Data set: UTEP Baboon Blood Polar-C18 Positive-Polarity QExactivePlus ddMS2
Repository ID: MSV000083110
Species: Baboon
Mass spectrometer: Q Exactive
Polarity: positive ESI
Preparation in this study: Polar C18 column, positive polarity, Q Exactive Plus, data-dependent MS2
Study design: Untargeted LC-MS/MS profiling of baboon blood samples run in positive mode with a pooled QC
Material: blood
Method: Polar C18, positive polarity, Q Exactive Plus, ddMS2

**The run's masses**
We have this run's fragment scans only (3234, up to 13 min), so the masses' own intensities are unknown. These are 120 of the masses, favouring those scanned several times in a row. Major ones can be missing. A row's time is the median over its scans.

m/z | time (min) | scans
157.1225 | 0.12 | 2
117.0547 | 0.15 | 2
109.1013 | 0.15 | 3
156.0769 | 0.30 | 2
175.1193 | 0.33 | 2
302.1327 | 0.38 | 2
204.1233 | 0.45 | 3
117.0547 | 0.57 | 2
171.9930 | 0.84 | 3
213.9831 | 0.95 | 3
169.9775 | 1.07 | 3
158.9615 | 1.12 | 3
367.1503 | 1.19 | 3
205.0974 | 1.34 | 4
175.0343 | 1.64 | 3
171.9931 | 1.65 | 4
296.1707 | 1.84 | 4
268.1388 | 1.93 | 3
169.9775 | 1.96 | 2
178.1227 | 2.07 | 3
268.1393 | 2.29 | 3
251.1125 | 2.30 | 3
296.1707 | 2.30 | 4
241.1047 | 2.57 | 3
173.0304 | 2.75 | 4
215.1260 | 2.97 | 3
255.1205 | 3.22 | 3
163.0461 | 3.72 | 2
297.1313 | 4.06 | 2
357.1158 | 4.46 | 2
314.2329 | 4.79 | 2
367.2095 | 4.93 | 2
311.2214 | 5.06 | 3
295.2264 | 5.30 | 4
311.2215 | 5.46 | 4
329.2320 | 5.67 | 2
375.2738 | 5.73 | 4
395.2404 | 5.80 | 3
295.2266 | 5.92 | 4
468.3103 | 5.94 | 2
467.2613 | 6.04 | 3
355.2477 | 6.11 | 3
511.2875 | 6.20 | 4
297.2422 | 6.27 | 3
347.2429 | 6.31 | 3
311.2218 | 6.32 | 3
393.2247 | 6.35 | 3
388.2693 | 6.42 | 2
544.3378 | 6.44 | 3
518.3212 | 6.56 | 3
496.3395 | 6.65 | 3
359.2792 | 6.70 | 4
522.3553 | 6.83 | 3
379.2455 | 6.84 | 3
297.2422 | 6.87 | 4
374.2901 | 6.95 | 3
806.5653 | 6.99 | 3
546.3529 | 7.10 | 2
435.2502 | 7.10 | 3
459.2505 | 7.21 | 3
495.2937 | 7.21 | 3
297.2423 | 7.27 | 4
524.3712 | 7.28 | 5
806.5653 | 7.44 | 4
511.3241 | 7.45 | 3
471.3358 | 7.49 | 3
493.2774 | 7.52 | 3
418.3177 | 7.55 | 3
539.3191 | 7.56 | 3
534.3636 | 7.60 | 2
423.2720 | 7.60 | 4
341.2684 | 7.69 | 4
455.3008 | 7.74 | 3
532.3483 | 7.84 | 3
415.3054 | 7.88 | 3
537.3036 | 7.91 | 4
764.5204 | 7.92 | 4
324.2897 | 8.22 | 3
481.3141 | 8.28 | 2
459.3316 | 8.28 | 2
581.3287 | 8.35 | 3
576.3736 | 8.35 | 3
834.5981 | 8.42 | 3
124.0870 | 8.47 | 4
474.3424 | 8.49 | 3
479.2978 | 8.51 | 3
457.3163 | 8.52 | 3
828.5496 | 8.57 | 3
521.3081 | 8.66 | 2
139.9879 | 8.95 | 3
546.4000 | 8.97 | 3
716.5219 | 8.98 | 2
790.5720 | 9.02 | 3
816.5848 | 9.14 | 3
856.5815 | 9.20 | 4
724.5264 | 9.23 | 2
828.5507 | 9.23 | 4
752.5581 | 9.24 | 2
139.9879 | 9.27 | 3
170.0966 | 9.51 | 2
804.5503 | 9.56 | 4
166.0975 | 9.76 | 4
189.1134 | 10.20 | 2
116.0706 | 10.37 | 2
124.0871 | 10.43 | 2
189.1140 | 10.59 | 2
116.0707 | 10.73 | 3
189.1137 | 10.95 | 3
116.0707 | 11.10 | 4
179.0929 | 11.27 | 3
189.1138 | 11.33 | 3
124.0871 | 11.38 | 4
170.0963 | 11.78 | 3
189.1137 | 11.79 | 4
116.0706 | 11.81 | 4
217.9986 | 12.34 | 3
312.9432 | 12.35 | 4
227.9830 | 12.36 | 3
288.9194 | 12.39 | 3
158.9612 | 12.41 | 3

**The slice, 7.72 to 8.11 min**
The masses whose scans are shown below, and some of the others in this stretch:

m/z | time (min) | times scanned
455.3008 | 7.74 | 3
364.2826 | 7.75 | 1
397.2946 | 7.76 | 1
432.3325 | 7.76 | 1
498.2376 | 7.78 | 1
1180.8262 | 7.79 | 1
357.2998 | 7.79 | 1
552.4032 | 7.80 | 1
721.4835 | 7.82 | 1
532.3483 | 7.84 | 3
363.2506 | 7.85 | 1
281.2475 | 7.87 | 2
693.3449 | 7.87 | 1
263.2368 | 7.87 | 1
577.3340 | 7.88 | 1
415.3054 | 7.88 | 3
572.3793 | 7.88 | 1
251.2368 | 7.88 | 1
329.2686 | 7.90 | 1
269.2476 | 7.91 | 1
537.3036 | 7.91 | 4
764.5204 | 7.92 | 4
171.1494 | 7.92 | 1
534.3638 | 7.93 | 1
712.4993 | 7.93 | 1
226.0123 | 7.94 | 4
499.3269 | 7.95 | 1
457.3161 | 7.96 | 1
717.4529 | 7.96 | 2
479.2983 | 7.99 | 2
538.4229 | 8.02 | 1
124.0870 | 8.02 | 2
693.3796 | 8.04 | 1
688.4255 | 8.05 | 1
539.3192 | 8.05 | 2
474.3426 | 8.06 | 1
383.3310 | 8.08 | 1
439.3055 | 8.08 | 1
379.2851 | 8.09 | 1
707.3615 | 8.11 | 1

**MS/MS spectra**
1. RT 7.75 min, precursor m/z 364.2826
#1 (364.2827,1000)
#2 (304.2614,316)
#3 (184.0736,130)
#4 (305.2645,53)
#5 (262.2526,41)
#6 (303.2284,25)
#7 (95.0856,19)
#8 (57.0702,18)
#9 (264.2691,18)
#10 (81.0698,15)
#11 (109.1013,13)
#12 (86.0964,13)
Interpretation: Neutral losses: C2H4O2 to 304.2614. By mass alone: 95.0856 C7H11+, 57.0702 C4H9+. Formula: undetermined. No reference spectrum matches.

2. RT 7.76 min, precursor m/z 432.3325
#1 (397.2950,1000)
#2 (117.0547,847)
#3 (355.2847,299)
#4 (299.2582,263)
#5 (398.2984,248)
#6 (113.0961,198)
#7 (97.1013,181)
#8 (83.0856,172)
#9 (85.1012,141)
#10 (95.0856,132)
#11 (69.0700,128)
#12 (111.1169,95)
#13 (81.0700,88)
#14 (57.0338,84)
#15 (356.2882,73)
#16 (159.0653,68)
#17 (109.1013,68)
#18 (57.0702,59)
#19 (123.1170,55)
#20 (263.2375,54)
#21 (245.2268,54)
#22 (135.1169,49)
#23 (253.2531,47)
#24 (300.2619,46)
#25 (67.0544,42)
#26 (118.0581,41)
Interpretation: Best ion formula, uncertain: C23H46NO6+.
Peak formulas, by exact mass:
- 57.0338 C3H5O+
- 57.0702 C4H9+
- 67.0544 C5H7+
- 69.0700 C5H9+
- 81.0700 C6H9+
- 83.0856 C6H11+
- 85.1012 C6H13+
- 95.0856 C7H11+
- 97.1013 C7H13+
- 109.1013 C8H13+
- 111.1169 C8H15+
- 113.0961 C7H13O+
- 117.0547 C5H9O3+
- 123.1170 C9H15+
- 135.1169 C10H15+
- 159.0653 C7H11O4+
- 253.2531 C17H33O+
- 299.2582 C18H35O3+
- 355.2847 C21H39O4+
- 397.2950 C23H41O5+

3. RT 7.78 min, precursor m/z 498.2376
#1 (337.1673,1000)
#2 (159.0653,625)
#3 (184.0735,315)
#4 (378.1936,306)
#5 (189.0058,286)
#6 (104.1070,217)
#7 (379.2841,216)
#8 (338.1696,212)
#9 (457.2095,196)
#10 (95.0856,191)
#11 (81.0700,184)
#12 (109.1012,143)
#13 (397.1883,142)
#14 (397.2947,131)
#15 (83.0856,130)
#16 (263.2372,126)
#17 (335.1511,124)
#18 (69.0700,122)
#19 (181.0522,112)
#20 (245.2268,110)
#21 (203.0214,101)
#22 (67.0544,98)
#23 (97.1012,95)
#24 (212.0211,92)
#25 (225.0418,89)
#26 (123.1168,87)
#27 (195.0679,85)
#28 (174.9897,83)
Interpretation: By mass alone: 159.0653 C7H11O4+, 123.1168 C9H15+, 109.1012 C8H13+, 104.1070 C5H14NO+, 97.1012 C7H13+, 95.0856 C7H11+, 83.0856 C6H11+, 81.0700 C6H9+, 69.0700 C5H9+, 67.0544 C5H7+. Formula: undetermined. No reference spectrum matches.

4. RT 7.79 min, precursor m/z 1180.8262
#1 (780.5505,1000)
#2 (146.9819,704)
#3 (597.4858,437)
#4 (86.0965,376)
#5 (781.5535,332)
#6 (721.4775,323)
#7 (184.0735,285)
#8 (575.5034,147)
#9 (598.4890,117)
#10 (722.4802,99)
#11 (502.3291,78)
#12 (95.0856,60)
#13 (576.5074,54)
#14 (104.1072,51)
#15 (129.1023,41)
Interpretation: By mass alone: 104.1072 C5H14NO+, 95.0856 C7H11+, 86.0965 C5H12N+. Formula: undetermined. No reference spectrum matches.

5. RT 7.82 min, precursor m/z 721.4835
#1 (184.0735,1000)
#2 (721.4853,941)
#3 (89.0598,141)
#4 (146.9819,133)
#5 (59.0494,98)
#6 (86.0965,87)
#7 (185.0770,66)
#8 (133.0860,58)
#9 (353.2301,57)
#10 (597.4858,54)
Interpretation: By mass alone: 133.0860 C6H13O3+, 89.0598 C4H9O2+, 86.0965 C5H12N+, 59.0494 C3H7O+. Formula: undetermined. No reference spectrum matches.

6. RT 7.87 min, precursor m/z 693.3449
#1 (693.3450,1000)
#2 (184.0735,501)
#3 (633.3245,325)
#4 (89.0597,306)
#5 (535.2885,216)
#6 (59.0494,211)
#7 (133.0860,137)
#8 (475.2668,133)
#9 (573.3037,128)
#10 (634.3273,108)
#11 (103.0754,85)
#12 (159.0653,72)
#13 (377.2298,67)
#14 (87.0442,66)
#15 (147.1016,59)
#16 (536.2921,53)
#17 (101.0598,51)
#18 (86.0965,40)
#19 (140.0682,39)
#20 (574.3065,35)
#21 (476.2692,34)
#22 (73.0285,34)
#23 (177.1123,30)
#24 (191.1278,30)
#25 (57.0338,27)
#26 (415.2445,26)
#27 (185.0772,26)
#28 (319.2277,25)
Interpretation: Neutral losses: C2H4O2 to 633.3245. By mass alone: 159.0653 C7H11O4+, 147.1016 C7H15O3+, 133.0860 C6H13O3+, 103.0754 C5H11O2+, 101.0598 C5H9O2+, 89.0597 C4H9O2+, 87.0442 C4H7O2+, 86.0965 C5H12N+, 73.0285 C3H5O2+, 59.0494 C3H7O+, 57.0338 C3H5O+. Formula: undetermined. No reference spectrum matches.

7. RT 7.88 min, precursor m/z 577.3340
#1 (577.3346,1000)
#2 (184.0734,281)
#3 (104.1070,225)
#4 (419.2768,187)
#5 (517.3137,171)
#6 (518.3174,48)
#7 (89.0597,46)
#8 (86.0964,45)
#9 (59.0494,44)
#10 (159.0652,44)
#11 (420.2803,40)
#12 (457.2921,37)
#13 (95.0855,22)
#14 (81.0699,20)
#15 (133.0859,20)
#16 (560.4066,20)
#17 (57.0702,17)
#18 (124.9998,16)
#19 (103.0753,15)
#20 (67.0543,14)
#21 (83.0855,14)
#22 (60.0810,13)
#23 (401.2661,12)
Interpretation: Neutral losses: C2H4O2 to 517.3137. By mass alone: 133.0859 C6H13O3+, 104.1070 C5H14NO+, 103.0753 C5H11O2+, 95.0855 C7H11+, 89.0597 C4H9O2+, 86.0964 C5H12N+, 83.0855 C6H11+, 81.0699 C6H9+, 67.0543 C5H7+, 59.0494 C3H7O+, 57.0702 C4H9+. Formula: undetermined. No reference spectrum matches.

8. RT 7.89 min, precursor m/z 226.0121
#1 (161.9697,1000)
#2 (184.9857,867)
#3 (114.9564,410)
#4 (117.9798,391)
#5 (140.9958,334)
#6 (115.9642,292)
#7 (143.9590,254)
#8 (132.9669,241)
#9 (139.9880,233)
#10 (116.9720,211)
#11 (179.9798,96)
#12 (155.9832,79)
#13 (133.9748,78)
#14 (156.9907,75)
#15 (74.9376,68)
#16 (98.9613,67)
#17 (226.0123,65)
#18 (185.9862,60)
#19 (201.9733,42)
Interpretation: Likely inorganic or metal-containing ion.

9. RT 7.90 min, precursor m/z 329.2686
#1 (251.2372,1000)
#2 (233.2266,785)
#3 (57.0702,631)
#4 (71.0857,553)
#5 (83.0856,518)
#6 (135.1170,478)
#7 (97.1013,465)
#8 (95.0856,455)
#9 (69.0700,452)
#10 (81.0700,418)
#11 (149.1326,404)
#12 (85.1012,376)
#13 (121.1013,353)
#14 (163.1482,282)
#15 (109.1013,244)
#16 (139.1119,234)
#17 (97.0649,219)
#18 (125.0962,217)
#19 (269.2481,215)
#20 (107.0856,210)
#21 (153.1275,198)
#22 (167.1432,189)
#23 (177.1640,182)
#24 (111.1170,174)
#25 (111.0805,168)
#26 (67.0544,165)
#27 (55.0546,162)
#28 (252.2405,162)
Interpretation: Ion C19H37O4+, likely [M+H]+ of C19H36O4; structure open.
Peak formulas, by exact mass:
- 55.0546 C4H7+
- 57.0702 C4H9+
- 67.0544 C5H7+
- 69.0700 C5H9+
- 71.0857 C5H11+
- 81.0700 C6H9+
- 83.0856 C6H11+
- 85.1012 C6H13+
- 95.0856 C7H11+
- 97.0649 C6H9O+
- 97.1013 C7H13+
- 107.0856 C8H11+
- 109.1013 C8H13+
- 111.0805 C7H11O+
- 111.1170 C8H15+
- 121.1013 C9H13+
- 125.0962 C8H13O+
- 135.1170 C10H15+
- 139.1119 C9H15O+
- 149.1326 C11H17+
- 153.1275 C10H17O+
- 163.1482 C12H19+
- 167.1432 C11H19O+
- 177.1640 C13H21+
- 233.2266 C17H29+
- 251.2372 C17H31O+
- 269.2481 C17H33O2+

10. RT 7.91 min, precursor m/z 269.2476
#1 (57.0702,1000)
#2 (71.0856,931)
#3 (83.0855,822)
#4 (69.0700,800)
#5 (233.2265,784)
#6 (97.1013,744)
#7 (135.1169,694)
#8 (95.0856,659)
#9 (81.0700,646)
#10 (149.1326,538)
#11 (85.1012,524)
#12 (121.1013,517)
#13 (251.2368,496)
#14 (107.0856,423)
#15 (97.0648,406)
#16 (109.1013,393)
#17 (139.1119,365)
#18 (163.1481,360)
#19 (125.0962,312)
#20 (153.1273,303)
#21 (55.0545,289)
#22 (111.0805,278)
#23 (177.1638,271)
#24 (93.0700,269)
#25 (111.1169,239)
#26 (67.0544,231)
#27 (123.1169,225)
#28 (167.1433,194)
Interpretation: Ion formula C17H33O2+; adduct and structure open. Likely class: Fatty Acyls.
Peak formulas, by exact mass:
- 55.0545 C4H7+
- 57.0702 C4H9+
- 67.0544 C5H7+
- 69.0700 C5H9+
- 71.0856 C5H11+
- 81.0700 C6H9+
- 83.0855 C6H11+
- 85.1012 C6H13+
- 93.0700 C7H9+
- 95.0856 C7H11+
- 97.0648 C6H9O+
- 97.1013 C7H13+
- 107.0856 C8H11+
- 109.1013 C8H13+
- 111.0805 C7H11O+
- 111.1169 C8H15+
- 121.1013 C9H13+
- 123.1169 C9H15+
- 125.0962 C8H13O+
- 135.1169 C10H15+
- 139.1119 C9H15O+
- 153.1273 C10H17O+
- 167.1433 C11H19O+
- 233.2265 C17H29+
- 251.2368 C17H31O+

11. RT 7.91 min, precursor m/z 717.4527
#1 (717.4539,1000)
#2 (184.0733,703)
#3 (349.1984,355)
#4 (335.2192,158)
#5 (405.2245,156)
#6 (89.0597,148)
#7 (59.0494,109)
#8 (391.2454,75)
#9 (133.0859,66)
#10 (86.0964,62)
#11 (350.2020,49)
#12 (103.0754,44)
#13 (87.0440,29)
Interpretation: By mass alone: 133.0859 C6H13O3+, 103.0754 C5H11O2+, 89.0597 C4H9O2+, 86.0964 C5H12N+, 59.0494 C3H7O+. Formula: undetermined. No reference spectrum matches.

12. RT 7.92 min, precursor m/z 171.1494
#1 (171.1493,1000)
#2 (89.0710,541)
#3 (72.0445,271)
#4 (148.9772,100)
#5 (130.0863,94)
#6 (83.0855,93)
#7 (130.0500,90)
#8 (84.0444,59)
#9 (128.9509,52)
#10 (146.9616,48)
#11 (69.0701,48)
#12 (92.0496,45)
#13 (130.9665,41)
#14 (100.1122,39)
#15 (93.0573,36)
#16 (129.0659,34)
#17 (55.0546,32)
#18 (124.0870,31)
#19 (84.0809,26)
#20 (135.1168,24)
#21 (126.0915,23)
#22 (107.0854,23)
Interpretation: Ion C9H19N2O+, likely [M+H]+ of C9H18N2O; structure open.
Peak formulas, by exact mass:
- 55.0546 C4H7+
- 69.0701 C5H9+
- 72.0445 C3H6NO+
- 83.0855 C6H11+
- 84.0444 C4H6NO+
- 84.0809 C5H10N+
- 89.0710 C3H9N2O+
- 92.0496 C6H6N+
- 100.1122 C6H14N+
- 107.0854 C8H11+
- 126.0915 C7H12NO+
- 171.1493 C9H19N2O+ precursor

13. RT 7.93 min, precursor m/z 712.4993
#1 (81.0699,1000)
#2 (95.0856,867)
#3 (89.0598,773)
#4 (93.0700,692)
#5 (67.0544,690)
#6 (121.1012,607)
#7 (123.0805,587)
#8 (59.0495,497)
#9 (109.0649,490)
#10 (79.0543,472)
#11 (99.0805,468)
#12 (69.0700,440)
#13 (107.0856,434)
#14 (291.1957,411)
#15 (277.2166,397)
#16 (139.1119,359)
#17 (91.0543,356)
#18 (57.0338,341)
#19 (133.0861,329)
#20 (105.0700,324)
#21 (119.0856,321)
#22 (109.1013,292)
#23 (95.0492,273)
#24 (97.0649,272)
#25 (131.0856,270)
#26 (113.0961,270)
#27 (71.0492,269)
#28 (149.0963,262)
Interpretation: Formula candidates: C39H70NO10+, score 0.79. If C39H70NO10+: fragments: 291.1957 C18H27O3+, 277.2166 C18H29O2+, 149.0963 C10H13O+, 139.1119 C9H15O+, 131.0856 C10H11+, 123.0805 C8H11O+, 121.1012 C9H13+, 119.0856 C9H11+, 113.0961 C7H13O+, 109.1013 C8H13+, 109.0649 C7H9O+, 107.0856 C8H11+, 105.0700 C8H9+, 99.0805 C6H11O+, 97.0649 C6H9O+, 95.0856 C7H11+, 95.0492 C6H7O+, 93.0700 C7H9+, 91.0543 C7H7+, 81.0699 C6H9+, 79.0543 C6H7+, 71.0492 C4H7O+, 69.0700 C5H9+, 67.0544 C5H7+, 59.0495 C3H7O+, 57.0338 C3H5O+. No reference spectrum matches.

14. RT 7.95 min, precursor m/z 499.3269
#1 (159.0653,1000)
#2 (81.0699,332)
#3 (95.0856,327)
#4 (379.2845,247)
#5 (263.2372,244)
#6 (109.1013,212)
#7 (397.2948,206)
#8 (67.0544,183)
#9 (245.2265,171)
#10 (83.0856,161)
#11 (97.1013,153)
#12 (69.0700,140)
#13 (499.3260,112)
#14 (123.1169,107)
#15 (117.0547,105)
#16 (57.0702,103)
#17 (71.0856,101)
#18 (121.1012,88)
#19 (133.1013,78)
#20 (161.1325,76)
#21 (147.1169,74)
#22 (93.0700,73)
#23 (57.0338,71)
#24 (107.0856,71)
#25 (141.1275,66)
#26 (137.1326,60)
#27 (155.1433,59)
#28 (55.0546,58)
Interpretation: Ion C27H47O8+, likely [M+H]+ of C27H46O8; structure open. Likely class: Glycerolipids.
Peak formulas, by exact mass:
- 55.0546 C4H7+
- 57.0338 C3H5O+
- 57.0702 C4H9+
- 67.0544 C5H7+
- 69.0700 C5H9+
- 71.0856 C5H11+
- 81.0699 C6H9+
- 83.0856 C6H11+
- 93.0700 C7H9+
- 95.0856 C7H11+
- 97.1013 C7H13+
- 107.0856 C8H11+
- 109.1013 C8H13+
- 117.0547 C5H9O3+
- 121.1012 C9H13+
- 123.1169 C9H15+
- 133.1013 C10H13+
- 137.1326 C10H17+
- 141.1275 C9H17O+
- 147.1169 C11H15+
- 155.1433 C10H19O+
- 159.0653 C7H11O4+
- 161.1325 C12H17+
- 245.2265 C18H29+
- 263.2372 C18H31O+
- 379.2845 C23H39O4+
- 397.2948 C23H41O5+
- 499.3260 C27H47O8+ precursor
Candidates for C27H46O8 [M+H]+, with the chance of each:
- 2,3-diacetyloxypropyl 12-acetyloxyoctadec-9-enoate, CCCCCCC(CC=CCCCCCCCC(=O)OCC(COC(C)=O)OC(C)=O)OC(C)=O: 0.26
- 2,3-diacetyloxypropyl (E)-3-acetyloxyoctadec-9-enoate, CCCCCCCCC=CCCCCCC(CC(=O)OCC(COC(C)=O)OC(C)=O)OC(C)=O: 0.06
- something else: 0.68

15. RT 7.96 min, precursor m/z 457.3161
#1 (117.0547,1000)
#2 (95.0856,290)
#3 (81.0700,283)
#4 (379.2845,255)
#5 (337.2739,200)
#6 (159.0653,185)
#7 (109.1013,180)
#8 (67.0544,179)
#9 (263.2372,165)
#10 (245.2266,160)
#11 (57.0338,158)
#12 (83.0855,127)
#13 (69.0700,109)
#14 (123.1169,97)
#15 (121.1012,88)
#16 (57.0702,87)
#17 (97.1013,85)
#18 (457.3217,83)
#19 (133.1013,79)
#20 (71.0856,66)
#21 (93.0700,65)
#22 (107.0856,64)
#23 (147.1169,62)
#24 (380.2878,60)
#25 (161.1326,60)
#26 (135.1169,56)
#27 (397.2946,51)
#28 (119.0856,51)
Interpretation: Best ion formula, uncertain: C25H45O7+.
Peak formulas, by exact mass:
- 57.0338 C3H5O+
- 57.0702 C4H9+
- 67.0544 C5H7+
- 69.0700 C5H9+
- 71.0856 C5H11+
- 81.0700 C6H9+
- 83.0855 C6H11+
- 93.0700 C7H9+
- 95.0856 C7H11+
- 97.1013 C7H13+
- 107.0856 C8H11+
- 109.1013 C8H13+
- 117.0547 C5H9O3+
- 119.0856 C9H11+
- 121.1012 C9H13+
- 123.1169 C9H15+
- 133.1013 C10H13+
- 135.1169 C10H15+
- 147.1169 C11H15+
- 159.0653 C7H11O4+
- 161.1326 C12H17+
- 245.2266 C18H29+
- 263.2372 C18H31O+
- 337.2739 C21H37O3+
- 379.2845 C23H39O4+
- 397.2946 C23H41O5+

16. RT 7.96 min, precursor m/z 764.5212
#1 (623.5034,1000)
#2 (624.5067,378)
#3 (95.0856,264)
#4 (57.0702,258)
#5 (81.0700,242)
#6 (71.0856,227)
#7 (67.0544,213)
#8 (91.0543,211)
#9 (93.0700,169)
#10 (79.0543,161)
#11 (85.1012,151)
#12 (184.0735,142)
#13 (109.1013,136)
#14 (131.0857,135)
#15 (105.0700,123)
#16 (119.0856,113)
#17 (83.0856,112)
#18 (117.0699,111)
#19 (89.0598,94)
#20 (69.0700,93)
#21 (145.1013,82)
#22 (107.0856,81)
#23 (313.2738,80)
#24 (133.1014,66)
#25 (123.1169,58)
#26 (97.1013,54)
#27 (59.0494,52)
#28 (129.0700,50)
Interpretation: Ion formula C43H75NO8P+; adduct and structure open. Likely class: Glycerophospholipids.
Peak formulas, by exact mass:
- 57.0702 C4H9+
- 59.0494 C3H7O+
- 67.0544 C5H7+
- 69.0700 C5H9+
- 71.0856 C5H11+
- 79.0543 C6H7+
- 81.0700 C6H9+
- 83.0856 C6H11+
- 85.1012 C6H13+
- 91.0543 C7H7+
- 93.0700 C7H9+
- 95.0856 C7H11+
- 97.1013 C7H13+
- 105.0700 C8H9+
- 107.0856 C8H11+
- 109.1013 C8H13+
- 117.0699 C9H9+
- 119.0856 C9H11+
- 123.1169 C9H15+
- 129.0700 C10H9+
- 131.0857 C10H11+
- 133.1014 C10H13+
- 145.1013 C11H13+
- 184.0735 C5H15NO4P+
- 313.2738 C19H37O3+
- 623.5034 C41H67O4+

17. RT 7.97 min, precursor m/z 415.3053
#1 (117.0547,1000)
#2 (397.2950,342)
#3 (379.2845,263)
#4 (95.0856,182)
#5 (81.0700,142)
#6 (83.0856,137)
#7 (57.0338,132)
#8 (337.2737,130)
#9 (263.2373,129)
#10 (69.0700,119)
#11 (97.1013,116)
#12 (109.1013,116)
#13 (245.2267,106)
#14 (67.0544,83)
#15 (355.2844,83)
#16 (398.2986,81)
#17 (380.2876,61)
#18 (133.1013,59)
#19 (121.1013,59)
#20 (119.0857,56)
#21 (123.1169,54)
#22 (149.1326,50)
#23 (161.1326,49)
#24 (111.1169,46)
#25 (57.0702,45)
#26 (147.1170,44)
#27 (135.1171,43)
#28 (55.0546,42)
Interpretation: Best ion formula, uncertain: C23H43O6+.
Peak formulas, by exact mass:
- 55.0546 C4H7+
- 57.0338 C3H5O+
- 57.0702 C4H9+
- 67.0544 C5H7+
- 69.0700 C5H9+
- 81.0700 C6H9+
- 83.0856 C6H11+
- 95.0856 C7H11+
- 97.1013 C7H13+
- 109.1013 C8H13+
- 111.1169 C8H15+
- 117.0547 C5H9O3+
- 119.0857 C9H11+
- 121.1013 C9H13+
- 123.1169 C9H15+
- 133.1013 C10H13+
- 135.1171 C10H15+
- 147.1170 C11H15+
- 149.1326 C11H17+
- 161.1326 C12H17+
- 263.2373 C18H31O+
- 337.2737 C21H37O3+
- 355.2844 C21H39O4+
- 379.2845 C23H39O4+
- 397.2950 C23H41O5+

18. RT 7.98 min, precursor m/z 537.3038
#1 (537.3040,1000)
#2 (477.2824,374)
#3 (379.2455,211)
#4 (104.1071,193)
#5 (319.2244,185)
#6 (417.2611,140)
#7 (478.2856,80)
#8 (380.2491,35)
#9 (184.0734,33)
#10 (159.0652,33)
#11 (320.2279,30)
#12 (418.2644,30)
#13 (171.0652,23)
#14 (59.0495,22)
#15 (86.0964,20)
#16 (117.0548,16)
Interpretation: Ion C27H46NaO9+, likely [M+Na]+ of C27H46O9; structure open.
Peak formulas, by exact mass:
- 59.0495 C3H7O+
- 117.0548 C5H9O3+
- 159.0652 C7H11O4+
- 171.0652 C8H11O4+
- 319.2244 C18H32NaO3+
- 379.2455 C20H36NaO5+
- 417.2611 C23H38NaO5+
- 477.2824 C25H42NaO7+
- 537.3040 C27H46NaO9+ precursor

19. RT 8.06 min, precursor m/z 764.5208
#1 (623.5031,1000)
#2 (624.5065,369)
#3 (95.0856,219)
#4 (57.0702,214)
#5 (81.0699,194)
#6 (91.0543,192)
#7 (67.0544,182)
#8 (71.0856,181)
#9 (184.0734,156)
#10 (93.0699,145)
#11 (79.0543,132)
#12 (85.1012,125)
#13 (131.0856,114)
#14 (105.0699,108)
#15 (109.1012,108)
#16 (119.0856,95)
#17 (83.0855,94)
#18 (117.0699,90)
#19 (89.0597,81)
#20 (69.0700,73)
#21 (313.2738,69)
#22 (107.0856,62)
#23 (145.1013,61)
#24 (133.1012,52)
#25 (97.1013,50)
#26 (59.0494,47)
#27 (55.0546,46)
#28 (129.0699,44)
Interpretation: Ion formula C43H75NO8P+; adduct and structure open. Likely class: Glycerophospholipids.
Peak formulas, by exact mass:
- 55.0546 C4H7+
- 57.0702 C4H9+
- 59.0494 C3H7O+
- 67.0544 C5H7+
- 69.0700 C5H9+
- 71.0856 C5H11+
- 79.0543 C6H7+
- 81.0699 C6H9+
- 83.0855 C6H11+
- 85.1012 C6H13+
- 91.0543 C7H7+
- 93.0699 C7H9+
- 95.0856 C7H11+
- 97.1013 C7H13+
- 105.0699 C8H9+
- 107.0856 C8H11+
- 109.1012 C8H13+
- 117.0699 C9H9+
- 119.0856 C9H11+
- 129.0699 C10H9+
- 131.0856 C10H11+
- 133.1012 C10H13+
- 145.1013 C11H13+
- 184.0734 C5H15NO4P+
- 313.2738 C19H37O3+
- 623.5031 C41H67O4+

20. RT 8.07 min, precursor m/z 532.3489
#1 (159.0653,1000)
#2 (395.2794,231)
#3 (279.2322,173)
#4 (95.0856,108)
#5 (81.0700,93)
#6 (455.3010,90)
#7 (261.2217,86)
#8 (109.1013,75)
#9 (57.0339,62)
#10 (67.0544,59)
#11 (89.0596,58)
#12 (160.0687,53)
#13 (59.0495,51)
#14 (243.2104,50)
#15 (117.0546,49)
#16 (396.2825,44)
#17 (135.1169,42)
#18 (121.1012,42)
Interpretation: Elutes with scan 18, and the two masses fit one molecule, C27H46O9, as [M+Na]+ there and [M+NH4]+ here. The ion is then C27H50NO9+.
Peak formulas, by exact mass:
- 57.0339 C3H5O+
- 59.0495 C3H7O+
- 67.0544 C5H7+
- 81.0700 C6H9+
- 89.0596 C4H9O2+
- 95.0856 C7H11+
- 109.1013 C8H13+
- 117.0546 C5H9O3+
- 121.1012 C9H13+
- 135.1169 C10H15+
- 159.0653 C7H11O4+
- 243.2104 C18H27+
- 261.2217 C18H29O+
- 279.2322 C18H31O2+
- 395.2794 C23H39O5+
- 455.3010 C25H43O7+

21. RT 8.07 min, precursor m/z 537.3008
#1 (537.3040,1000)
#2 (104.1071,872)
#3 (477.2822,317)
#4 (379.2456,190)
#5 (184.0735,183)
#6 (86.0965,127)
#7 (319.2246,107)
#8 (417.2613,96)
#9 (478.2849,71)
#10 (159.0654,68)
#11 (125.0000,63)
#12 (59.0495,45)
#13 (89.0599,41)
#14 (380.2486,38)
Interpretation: By mass alone: 159.0654 C7H11O4+, 104.1071 C5H14NO+, 86.0965 C5H12N+, 59.0495 C3H7O+. Formula: undetermined. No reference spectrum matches.

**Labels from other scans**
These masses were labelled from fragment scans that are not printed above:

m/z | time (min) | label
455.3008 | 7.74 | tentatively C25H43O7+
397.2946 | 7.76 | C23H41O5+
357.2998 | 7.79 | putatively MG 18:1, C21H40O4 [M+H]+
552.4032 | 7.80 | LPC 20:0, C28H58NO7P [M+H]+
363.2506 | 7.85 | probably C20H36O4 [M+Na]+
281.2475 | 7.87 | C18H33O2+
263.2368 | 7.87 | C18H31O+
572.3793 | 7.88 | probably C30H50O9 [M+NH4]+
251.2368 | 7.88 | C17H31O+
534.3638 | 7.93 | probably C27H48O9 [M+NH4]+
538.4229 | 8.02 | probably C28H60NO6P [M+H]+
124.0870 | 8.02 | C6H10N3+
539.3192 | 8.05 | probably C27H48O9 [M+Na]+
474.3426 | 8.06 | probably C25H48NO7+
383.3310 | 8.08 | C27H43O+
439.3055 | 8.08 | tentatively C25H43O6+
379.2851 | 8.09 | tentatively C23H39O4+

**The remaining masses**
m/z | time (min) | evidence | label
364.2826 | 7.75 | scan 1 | not assigned
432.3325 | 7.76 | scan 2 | tentatively C23H46NO6+
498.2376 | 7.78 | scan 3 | not assigned
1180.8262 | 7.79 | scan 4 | not assigned
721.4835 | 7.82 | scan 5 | not assigned
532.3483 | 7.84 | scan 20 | probably C27H46O9 [M+NH4]+
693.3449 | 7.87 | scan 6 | not assigned
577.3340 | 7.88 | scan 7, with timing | probably [M+Na]+ of the molecule that gives 572.3793 (C30H50O9)
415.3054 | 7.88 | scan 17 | tentatively C23H43O6+
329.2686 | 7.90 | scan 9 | probably C19H36O4 [M+H]+
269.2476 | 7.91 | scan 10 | C17H33O2+
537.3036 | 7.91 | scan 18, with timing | probably [M+Na]+ of the molecule that gives 532.3483 (C27H46O9)
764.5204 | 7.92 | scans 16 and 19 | C43H75NO8P+
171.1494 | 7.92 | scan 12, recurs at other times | probably C9H18N2O [M+H]+ (perhaps background, or a peak's tail)
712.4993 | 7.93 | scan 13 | not assigned
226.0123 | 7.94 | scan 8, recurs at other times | probably an inorganic or metal-containing ion (perhaps background, or a peak's tail)
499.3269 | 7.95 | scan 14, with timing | probably [M+H-H2O]+ of the molecule that gives 534.3638 (C27H48O9)
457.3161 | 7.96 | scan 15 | tentatively C25H45O7+
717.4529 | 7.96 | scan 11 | not assigned
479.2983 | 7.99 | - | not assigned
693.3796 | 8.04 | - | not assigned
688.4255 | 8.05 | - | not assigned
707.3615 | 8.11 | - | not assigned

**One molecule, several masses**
- At 7.84 min, 2 masses probably come from one molecule, C27H46O9: 532.3483 [M+NH4]+ and 537.3036 [M+Na]+.
- At 7.88 min, 2 masses probably come from one molecule, C30H50O9: 572.3793 [M+NH4]+ and 577.3340 [M+Na]+.
- At 7.93 min, 2 masses probably come from one molecule, C27H48O9: 534.3638 [M+NH4]+ and 499.3269 [M+H-H2O]+.